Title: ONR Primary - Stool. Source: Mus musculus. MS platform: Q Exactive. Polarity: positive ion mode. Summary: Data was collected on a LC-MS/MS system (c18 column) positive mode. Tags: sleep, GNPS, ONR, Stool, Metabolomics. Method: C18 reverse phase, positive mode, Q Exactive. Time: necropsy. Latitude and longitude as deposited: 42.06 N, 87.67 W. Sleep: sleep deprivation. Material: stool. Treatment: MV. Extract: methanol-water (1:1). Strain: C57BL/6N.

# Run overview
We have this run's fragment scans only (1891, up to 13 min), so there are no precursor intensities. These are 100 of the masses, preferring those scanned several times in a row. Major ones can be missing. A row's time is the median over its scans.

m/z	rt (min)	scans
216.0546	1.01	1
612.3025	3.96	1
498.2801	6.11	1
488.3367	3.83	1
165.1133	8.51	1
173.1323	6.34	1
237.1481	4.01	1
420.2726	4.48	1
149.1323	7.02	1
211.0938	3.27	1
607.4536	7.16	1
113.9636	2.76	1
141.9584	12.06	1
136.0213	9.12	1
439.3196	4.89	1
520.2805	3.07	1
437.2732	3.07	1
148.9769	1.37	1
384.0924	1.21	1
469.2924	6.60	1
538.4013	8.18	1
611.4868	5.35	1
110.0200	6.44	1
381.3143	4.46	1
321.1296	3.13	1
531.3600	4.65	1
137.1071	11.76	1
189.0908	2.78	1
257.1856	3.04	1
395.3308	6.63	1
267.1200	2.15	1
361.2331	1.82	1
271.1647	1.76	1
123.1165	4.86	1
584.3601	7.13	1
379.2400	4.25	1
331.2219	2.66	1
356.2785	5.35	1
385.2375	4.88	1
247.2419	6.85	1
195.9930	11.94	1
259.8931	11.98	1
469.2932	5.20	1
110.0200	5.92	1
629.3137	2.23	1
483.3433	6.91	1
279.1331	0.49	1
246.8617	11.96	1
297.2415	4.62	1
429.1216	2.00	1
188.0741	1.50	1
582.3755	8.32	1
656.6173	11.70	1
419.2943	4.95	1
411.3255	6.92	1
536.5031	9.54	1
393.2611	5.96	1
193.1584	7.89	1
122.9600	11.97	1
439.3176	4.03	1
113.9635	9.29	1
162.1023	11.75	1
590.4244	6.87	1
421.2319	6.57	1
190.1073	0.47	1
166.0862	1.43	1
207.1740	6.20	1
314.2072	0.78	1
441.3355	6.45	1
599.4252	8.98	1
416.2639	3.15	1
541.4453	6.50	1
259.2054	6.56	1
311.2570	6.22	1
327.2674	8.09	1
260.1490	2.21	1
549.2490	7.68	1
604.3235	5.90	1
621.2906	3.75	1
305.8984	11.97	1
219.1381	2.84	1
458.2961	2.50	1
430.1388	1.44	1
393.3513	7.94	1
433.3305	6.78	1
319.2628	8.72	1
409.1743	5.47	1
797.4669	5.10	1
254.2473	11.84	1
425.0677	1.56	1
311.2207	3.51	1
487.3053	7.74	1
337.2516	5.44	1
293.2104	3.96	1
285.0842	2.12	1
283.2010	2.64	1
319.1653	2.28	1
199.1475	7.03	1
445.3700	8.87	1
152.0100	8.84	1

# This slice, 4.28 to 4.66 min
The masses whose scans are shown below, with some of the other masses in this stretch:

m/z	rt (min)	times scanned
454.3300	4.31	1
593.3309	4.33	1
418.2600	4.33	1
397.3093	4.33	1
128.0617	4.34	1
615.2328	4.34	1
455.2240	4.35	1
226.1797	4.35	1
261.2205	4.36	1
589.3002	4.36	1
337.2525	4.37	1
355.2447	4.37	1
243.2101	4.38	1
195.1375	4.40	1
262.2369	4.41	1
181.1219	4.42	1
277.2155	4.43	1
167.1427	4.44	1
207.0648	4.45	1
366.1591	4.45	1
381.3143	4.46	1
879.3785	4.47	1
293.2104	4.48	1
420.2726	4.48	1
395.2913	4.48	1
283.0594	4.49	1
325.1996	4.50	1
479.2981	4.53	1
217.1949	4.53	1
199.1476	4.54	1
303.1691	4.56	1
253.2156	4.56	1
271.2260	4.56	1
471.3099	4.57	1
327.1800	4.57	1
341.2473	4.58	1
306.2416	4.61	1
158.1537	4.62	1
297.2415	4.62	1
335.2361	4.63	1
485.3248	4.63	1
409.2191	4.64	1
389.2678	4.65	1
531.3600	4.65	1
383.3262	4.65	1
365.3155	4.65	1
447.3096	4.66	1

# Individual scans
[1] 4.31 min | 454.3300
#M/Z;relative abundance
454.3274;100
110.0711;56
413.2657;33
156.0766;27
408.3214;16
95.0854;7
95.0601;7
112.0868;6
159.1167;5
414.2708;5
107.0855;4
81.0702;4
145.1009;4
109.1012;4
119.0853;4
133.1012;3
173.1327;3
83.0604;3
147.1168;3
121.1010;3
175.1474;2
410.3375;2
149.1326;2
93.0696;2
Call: By mass alone: 173.1327 C13H17+, 159.1167 C12H15+, 156.0766 C6H10N3O2+, 147.1168 C11H15+, 145.1009 C11H13+, 133.1012 C10H13+, 121.1010 C9H13+, 119.0853 C9H11+, 112.0868 C5H10N3+, 110.0711 C5H8N3+, 109.1012 C8H13+, 107.0855 C8H11+, 95.0854 C7H11+, 95.0601 C5H7N2+, 83.0604 C4H7N2+, 81.0702 C6H9+. Possible markers: 110.0711 (histidine immonium). Formula: undetermined. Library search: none.

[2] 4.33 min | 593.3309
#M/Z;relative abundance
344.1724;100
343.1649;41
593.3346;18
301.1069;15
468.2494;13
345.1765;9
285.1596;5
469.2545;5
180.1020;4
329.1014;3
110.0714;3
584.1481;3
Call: Likely formula C33H44N4O6 ([M+H]+, ion C33H45N4O6+). (p = 0.72). Class: Tetrapyrroles and derivatives.
Assigned peaks:
  593.3346 C33H45N4O6+ (precursor)
  468.2494 C26H34N3O5+
  344.1724 C19H24N2O4+•
  343.1649 C19H23N2O4+
  285.1596 C17H21N2O2+
Structure candidates for C33H44N4O6 [M+H]+, most likely first:
  CCC1=C(C)C(Cc2[nH]c(C=C3N=C(CC4NC(=O)C(C)C4CC)C(C)=C3CCC(=O)O)c(CCC(=O)O)c2C)NC1=O (in silico) 0.16
  not listed 0.84

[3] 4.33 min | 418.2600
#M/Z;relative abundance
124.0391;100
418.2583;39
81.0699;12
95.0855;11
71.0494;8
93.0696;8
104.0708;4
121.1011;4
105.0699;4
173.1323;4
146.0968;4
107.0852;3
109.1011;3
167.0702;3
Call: Candidate ion formulas, none certain: C21H40NO5S+, score 0.55. The first would be C21H39NO5S as [M+H]+. Assuming C21H40NO5S+: assigned product ions: 124.0391 C6H6NO2+, 104.0708 C4H10NO2+, 95.0855 C7H11+, 93.0696 C7H9+, 81.0699 C6H9+, 71.0494 C4H7O+. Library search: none.

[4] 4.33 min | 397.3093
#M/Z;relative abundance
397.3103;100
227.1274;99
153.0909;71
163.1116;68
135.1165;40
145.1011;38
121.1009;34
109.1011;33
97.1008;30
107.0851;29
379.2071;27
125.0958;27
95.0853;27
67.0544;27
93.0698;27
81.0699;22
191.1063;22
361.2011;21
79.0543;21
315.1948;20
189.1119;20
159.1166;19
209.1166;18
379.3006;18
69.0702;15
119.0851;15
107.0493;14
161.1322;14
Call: Composition C27H41O2+; not identified further. (p = 0.91).
Assigned peaks:
  397.3103 C27H41O2+ (precursor)
  379.3006 C27H39O+ loss of H2O
  191.1063 C12H15O2+
  163.1116 C11H15O+
  161.1322 C12H17+
  159.1166 C12H15+
  153.0909 C9H13O2+
  145.1011 C11H13+
  135.1165 C10H15+
  125.0958 C8H13O+
  121.1009 C9H13+
  119.0851 C9H11+
  109.1011 C8H13+
  107.0851 C8H11+
  107.0493 C7H7O+
  97.1008 C7H13+
  95.0853 C7H11+
  93.0698 C7H9+
  81.0699 C6H9+
  79.0543 C6H7+
  69.0702 C5H9+
  67.0544 C5H7+

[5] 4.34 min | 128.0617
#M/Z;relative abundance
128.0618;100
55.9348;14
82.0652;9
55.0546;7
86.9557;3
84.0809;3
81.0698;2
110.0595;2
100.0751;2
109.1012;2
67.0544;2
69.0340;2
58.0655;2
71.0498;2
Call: Likely inorganic or metal-containing ion. This scan alone may not settle the call. (p = 0.77)

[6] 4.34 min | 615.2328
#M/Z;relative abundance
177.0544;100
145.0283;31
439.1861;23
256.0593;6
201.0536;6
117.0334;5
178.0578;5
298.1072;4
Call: Ion formula probably C34H35N2O9+. (p = 0.78).
Assigned peaks:
  439.1861 C24H27N2O6+
  256.0593 C14H10NO4+
  201.0536 C12H9O3+
  177.0544 C10H9O3+
  145.0283 C9H5O2+
  117.0334 C8H5O+

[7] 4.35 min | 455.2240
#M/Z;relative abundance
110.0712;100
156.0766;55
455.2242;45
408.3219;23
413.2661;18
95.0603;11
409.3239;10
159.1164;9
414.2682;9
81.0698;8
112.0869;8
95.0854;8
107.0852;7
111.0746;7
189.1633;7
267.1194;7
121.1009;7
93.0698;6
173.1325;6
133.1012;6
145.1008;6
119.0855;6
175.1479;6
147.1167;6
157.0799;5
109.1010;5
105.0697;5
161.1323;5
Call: By mass alone: 173.1325 C13H17+, 161.1323 C12H17+, 159.1164 C12H15+, 156.0766 C6H10N3O2+, 147.1167 C11H15+, 145.1008 C11H13+, 133.1012 C10H13+, 121.1009 C9H13+, 119.0855 C9H11+, 112.0869 C5H10N3+, 110.0712 C5H8N3+, 109.1010 C8H13+, 107.0852 C8H11+, 105.0697 C8H9+, 95.0854 C7H11+, 95.0603 C5H7N2+, 93.0698 C7H9+, 81.0698 C6H9+. Possible markers: 110.0712 (histidine immonium). Candidate ion formulas, none certain: C19H31N6O7+, score 0.08. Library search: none.

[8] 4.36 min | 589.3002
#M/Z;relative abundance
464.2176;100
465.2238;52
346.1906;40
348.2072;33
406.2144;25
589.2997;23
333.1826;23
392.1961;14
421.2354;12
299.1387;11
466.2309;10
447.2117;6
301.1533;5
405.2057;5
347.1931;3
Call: Likely formula C33H40N4O6 ([M+H]+, ion C33H41N4O6+). (p = 0.83). Class: Tetrapyrroles and derivatives.
Assigned peaks:
  589.2997 C33H41N4O6+ (precursor)
  465.2238 C26H31N3O5+•
  464.2176 C26H30N3O5+
  405.2057 C26H29O4+
  392.1961 C23H26N3O3+
  348.2072 C22H26N3O+
  346.1906 C22H24N3O+
  333.1826 C21H23N3O+•
  301.1533 C17H21N2O3+
  299.1387 C17H19N2O3+
Structure candidates for C33H40N4O6 [M+H]+, most likely first:
  CC=C1C(=CC2=NC(=Cc3[nH]c(CC4NC(=O)C(CC)=C4C)c(C)c3CCC(=O)O)C(CCC(=O)O)=C2C)NC(=O)C1C (in silico) 0.10
  not listed 0.90

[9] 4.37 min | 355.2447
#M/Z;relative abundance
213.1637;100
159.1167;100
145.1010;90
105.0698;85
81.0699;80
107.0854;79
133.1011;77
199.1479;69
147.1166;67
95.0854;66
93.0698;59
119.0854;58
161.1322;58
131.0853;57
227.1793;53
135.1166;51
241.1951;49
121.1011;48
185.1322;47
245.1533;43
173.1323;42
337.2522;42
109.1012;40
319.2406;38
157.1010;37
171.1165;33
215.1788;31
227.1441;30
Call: By mass alone: 173.1323 C13H17+, 171.1165 C13H15+, 161.1322 C12H17+, 159.1167 C12H15+, 157.1010 C12H13+, 147.1166 C11H15+, 145.1010 C11H13+, 135.1166 C10H15+, 133.1011 C10H13+, 131.0853 C10H11+, 121.1011 C9H13+, 119.0854 C9H11+, 109.1012 C8H13+, 107.0854 C8H11+, 105.0698 C8H9+, 95.0854 C7H11+, 93.0698 C7H9+, 81.0699 C6H9+. Candidate ion formulas, none certain: C24H35S+, score 0.35. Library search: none.

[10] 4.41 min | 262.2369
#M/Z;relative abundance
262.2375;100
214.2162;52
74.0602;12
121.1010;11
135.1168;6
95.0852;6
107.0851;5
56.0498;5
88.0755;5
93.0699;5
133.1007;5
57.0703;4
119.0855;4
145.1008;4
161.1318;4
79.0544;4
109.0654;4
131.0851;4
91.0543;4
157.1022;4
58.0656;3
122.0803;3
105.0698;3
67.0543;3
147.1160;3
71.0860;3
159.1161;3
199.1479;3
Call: Ion formula probably C14H32NO3+. This scan alone may not settle the call. (p = 0.80).
Assigned peaks:
  262.2375 C14H32NO3+ (precursor)
  214.2162 C13H28NO+ loss of CH4O2
  135.1168 C10H15+
  133.1007 C10H13+
  122.0803 C4H12NO3+
  121.1010 C9H13+
  119.0855 C9H11+
  109.0654 C7H9O+
  107.0851 C8H11+
  105.0698 C8H9+
  95.0852 C7H11+
  93.0699 C7H9+
  91.0543 C7H7+
  88.0755 C4H10NO+
  79.0544 C6H7+
  74.0602 C3H8NO+
  71.0860 C5H11+
  67.0543 C5H7+
  58.0656 C3H8N+
  57.0703 C4H9+
  56.0498 C3H6N+

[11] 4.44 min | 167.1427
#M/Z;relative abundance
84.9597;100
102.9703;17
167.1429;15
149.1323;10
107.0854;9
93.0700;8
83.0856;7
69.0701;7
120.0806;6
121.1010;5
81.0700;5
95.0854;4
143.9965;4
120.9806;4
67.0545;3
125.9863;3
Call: Composition C11H19O+; not identified further. Some main peaks are unassigned, so the spectrum may be mixed.

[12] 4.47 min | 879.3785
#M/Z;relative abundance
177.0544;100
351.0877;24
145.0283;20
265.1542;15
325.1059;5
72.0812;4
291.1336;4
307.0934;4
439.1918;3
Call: Ion formula probably C48H55N4O12+. (p = 0.89).
Assigned peaks:
  351.0877 C21H11N4O2+
  325.1059 C19H17O5+
  265.1542 C14H21N2O3+
  177.0544 C10H9O3+
  145.0283 C9H5O2+
  72.0812 C4H10N+

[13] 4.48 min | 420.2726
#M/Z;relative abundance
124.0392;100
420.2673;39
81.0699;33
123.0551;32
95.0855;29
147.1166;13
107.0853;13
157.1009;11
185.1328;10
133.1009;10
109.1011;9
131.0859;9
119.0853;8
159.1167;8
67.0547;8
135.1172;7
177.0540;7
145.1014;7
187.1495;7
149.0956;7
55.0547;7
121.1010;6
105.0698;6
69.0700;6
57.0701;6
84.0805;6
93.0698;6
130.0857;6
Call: By mass alone: 159.1167 C12H15+, 157.1009 C12H13+, 147.1166 C11H15+, 145.1014 C11H13+, 135.1172 C10H15+, 133.1009 C10H13+, 131.0859 C10H11+, 124.0392 C6H6NO2+, 123.0551 C6H7N2O+, 121.1010 C9H13+, 119.0853 C9H11+, 109.1011 C8H13+, 107.0853 C8H11+, 105.0698 C8H9+, 95.0855 C7H11+, 93.0698 C7H9+, 84.0805 C5H10N+, 81.0699 C6H9+, 69.0700 C5H9+, 67.0547 C5H7+, 57.0701 C4H9+, 55.0547 C4H7+. Formula: undetermined. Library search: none.

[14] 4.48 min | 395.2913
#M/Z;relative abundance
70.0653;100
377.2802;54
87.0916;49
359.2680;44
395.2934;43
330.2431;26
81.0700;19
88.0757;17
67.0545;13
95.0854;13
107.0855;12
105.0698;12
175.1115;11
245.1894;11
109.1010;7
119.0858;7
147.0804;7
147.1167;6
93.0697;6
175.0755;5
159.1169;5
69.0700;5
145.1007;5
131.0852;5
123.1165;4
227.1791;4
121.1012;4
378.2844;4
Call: Likely formula C22H38N2O4 ([M+H]+, ion C22H39N2O4+). (p = 0.82).
Assigned peaks:
  395.2934 C22H39N2O4+ (precursor)
  377.2802 C22H37N2O3+ loss of H2O
  359.2680 C22H35N2O2+ loss of 2 H2O
  330.2431 C21H32NO2+
  245.1894 C17H25O+
  175.1115 C12H15O+
  175.0755 C11H11O2+
  159.1169 C12H15+
  147.1167 C11H15+
  147.0804 C10H11O+
  145.1007 C11H13+
  131.0852 C10H11+
  123.1165 C9H15+
  119.0858 C9H11+
  109.1010 C8H13+
  107.0855 C8H11+
  105.0698 C8H9+
  95.0854 C7H11+
  93.0697 C7H9+
  88.0757 C4H10NO+
  87.0916 C4H11N2+
  81.0700 C6H9+
  70.0653 C4H8N+
  69.0700 C5H9+
  67.0545 C5H7+

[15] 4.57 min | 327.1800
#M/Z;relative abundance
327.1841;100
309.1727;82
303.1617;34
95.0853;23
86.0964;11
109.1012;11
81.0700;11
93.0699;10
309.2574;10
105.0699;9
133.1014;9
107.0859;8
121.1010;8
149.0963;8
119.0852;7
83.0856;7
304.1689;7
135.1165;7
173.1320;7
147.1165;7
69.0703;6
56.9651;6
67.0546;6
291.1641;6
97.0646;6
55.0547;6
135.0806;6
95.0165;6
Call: By mass alone: 173.1320 C13H17+, 149.0963 C10H13O+, 147.1165 C11H15+, 135.1165 C10H15+, 135.0806 C9H11O+, 133.1014 C10H13+, 121.1010 C9H13+, 119.0852 C9H11+, 109.1012 C8H13+, 107.0859 C8H11+, 105.0699 C8H9+, 97.0646 C6H9O+, 95.0853 C7H11+, 93.0699 C7H9+, 86.0964 C5H12N+, 83.0856 C6H11+, 81.0700 C6H9+, 69.0703 C5H9+, 67.0546 C5H7+, 55.0547 C4H7+. Formula: undetermined. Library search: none.

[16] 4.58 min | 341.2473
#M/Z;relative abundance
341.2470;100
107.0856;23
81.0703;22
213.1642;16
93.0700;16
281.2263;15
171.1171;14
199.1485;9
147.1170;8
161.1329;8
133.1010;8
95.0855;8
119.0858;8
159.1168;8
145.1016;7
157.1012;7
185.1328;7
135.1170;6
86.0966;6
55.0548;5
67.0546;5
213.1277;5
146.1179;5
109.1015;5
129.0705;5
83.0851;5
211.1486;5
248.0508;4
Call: Formula only (level 4): ion C23H33O2+; adduct uncertain.
Assigned peaks:
  341.2470 C23H33O2+ (precursor)
  281.2263 C21H29+ loss of C2H4O2
  213.1642 C16H21+
  213.1277 C15H17O+
  211.1486 C16H19+
  199.1485 C15H19+
  185.1328 C14H17+
  171.1171 C13H15+
  161.1329 C12H17+
  159.1168 C12H15+
  157.1012 C12H13+
  147.1170 C11H15+
  145.1016 C11H13+
  135.1170 C10H15+
  133.1010 C10H13+
  129.0705 C10H9+
  119.0858 C9H11+
  109.1015 C8H13+
  107.0856 C8H11+
  95.0855 C7H11+
  93.0700 C7H9+
  83.0851 C6H11+
  81.0703 C6H9+
  67.0546 C5H7+
  55.0548 C4H7+

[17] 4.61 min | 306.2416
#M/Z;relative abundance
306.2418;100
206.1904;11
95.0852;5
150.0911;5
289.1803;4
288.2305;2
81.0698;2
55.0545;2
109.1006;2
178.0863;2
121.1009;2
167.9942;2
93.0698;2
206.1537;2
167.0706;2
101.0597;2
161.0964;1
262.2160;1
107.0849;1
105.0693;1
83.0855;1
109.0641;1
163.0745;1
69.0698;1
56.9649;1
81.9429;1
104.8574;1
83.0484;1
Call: Ion formula probably C19H32NO2+. (p = 0.53).
Assigned peaks:
  306.2418 C19H32NO2+ (precursor)
  262.2160 C17H28NO+ loss of C2H4O
  206.1904 C14H24N+
  206.1537 C13H20NO+
  178.0863 C10H12NO2+
  163.0745 C10H11O2+
  161.0964 C11H13O+
  150.0911 C9H12NO+
  121.1009 C9H13+
  109.1006 C8H13+
  109.0641 C7H9O+
  107.0849 C8H11+
  105.0693 C8H9+
  101.0597 C5H9O2+
  95.0852 C7H11+
  93.0698 C7H9+
  83.0855 C6H11+
  83.0484 C5H7O+
  81.0698 C6H9+
  69.0698 C5H9+
  55.0545 C4H7+

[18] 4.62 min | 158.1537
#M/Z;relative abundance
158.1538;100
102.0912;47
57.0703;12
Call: Likely formula C9H19NO ([M+H]+, ion C9H20NO+). (p = 0.98).
Assigned peaks:
  158.1538 C9H20NO+ (precursor)
  102.0912 C5H12NO+ loss of C4H8
  57.0703 C4H9+

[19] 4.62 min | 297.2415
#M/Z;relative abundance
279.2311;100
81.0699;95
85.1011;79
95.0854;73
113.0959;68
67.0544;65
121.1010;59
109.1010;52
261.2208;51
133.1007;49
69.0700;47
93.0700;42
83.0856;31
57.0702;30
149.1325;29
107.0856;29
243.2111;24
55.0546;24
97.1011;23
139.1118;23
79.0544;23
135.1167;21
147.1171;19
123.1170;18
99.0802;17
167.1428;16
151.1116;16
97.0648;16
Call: Composition C18H33O3+; not identified further. (p = 1.00).
Assigned peaks:
  279.2311 C18H31O2+ loss of H2O
  261.2208 C18H29O+ loss of 2 H2O
  243.2111 C18H27+ loss of 3 H2O
  167.1428 C11H19O+
  151.1116 C10H15O+
  149.1325 C11H17+
  147.1171 C11H15+
  139.1118 C9H15O+
  135.1167 C10H15+
  133.1007 C10H13+
  123.1170 C9H15+
  121.1010 C9H13+
  113.0959 C7H13O+
  109.1010 C8H13+
  107.0856 C8H11+
  99.0802 C6H11O+
  97.1011 C7H13+
  97.0648 C6H9O+
  95.0854 C7H11+
  93.0700 C7H9+
  85.1011 C6H13+
  83.0856 C6H11+
  81.0699 C6H9+
  79.0544 C6H7+
  69.0700 C5H9+
  67.0544 C5H7+
  57.0702 C4H9+
  55.0546 C4H7+

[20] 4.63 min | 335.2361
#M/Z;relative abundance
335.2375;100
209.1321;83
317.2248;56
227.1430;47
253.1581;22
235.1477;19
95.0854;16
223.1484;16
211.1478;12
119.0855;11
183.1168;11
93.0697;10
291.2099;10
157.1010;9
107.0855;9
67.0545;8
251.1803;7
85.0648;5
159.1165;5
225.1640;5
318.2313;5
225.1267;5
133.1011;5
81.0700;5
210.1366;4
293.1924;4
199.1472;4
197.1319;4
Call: Ion formula probably C24H31O+. May be an in-source fragment. (p = 0.85).
Assigned peaks:
  335.2375 C24H31O+ (precursor)
  317.2248 C24H29+ loss of H2O
  291.2099 C22H27+ loss of C2H4O
  253.1581 C18H21O+ loss of C6H10
  235.1477 C18H19+
  227.1430 C16H19O+
  225.1640 C17H21+
  225.1267 C16H17O+
  223.1484 C17H19+
  211.1478 C16H19+
  209.1321 C16H17+
  199.1472 C15H19+
  197.1319 C15H17+
  183.1168 C14H15+
  159.1165 C12H15+
  157.1010 C12H13+
  133.1011 C10H13+
  119.0855 C9H11+
  107.0855 C8H11+
  95.0854 C7H11+
  93.0697 C7H9+
  85.0648 C5H9O+
  81.0700 C6H9+
  67.0545 C5H7+

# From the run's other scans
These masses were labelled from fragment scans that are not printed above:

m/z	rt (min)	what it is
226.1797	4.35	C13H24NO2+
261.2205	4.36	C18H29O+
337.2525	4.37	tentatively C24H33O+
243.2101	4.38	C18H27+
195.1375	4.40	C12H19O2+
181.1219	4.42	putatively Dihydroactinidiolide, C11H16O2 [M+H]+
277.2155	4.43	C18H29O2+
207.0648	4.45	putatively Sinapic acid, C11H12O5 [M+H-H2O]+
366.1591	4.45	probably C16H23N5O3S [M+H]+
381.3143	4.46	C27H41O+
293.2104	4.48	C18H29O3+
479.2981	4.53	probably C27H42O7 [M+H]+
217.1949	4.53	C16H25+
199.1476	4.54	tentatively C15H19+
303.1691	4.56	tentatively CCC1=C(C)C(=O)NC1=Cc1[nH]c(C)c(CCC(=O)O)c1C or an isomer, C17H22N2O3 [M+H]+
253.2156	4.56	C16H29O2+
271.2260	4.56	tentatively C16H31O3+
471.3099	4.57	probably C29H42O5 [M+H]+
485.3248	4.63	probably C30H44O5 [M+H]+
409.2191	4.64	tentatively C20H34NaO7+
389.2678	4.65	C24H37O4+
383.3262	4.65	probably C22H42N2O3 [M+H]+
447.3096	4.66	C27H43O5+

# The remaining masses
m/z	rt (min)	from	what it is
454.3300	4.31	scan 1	unknown
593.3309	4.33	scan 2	probably C33H44N4O6 [M+H]+
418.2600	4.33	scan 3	unknown
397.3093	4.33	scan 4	C27H41O2+
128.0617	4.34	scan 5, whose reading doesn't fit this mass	unknown
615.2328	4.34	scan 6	tentatively C34H35N2O9+
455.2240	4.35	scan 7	unknown
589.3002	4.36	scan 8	probably C33H40N4O6 [M+H]+
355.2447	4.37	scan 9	unknown
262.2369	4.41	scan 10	tentatively C14H32NO3+
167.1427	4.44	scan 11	probably C11H19O+ (the spectrum may be mixed)
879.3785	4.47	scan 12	tentatively C48H55N4O12+
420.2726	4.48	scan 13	unknown
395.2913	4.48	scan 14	probably C22H38N2O4 [M+H]+
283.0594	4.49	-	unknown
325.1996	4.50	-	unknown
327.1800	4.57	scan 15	unknown
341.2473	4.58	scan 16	C23H33O2+
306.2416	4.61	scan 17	tentatively C19H32NO2+
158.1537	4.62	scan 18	probably C9H19NO [M+H]+
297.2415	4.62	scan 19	C18H33O3+
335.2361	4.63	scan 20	tentatively C24H31O+
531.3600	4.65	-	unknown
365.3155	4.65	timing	probably [M+H-H2O]+ of the molecule that gives 383.3262 (C22H42N2O3)

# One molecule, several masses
- At 4.65 min, 2 masses probably come from one molecule, C22H42N2O3: 383.3262 [M+H]+ and 365.3155 [M+H-H2O]+.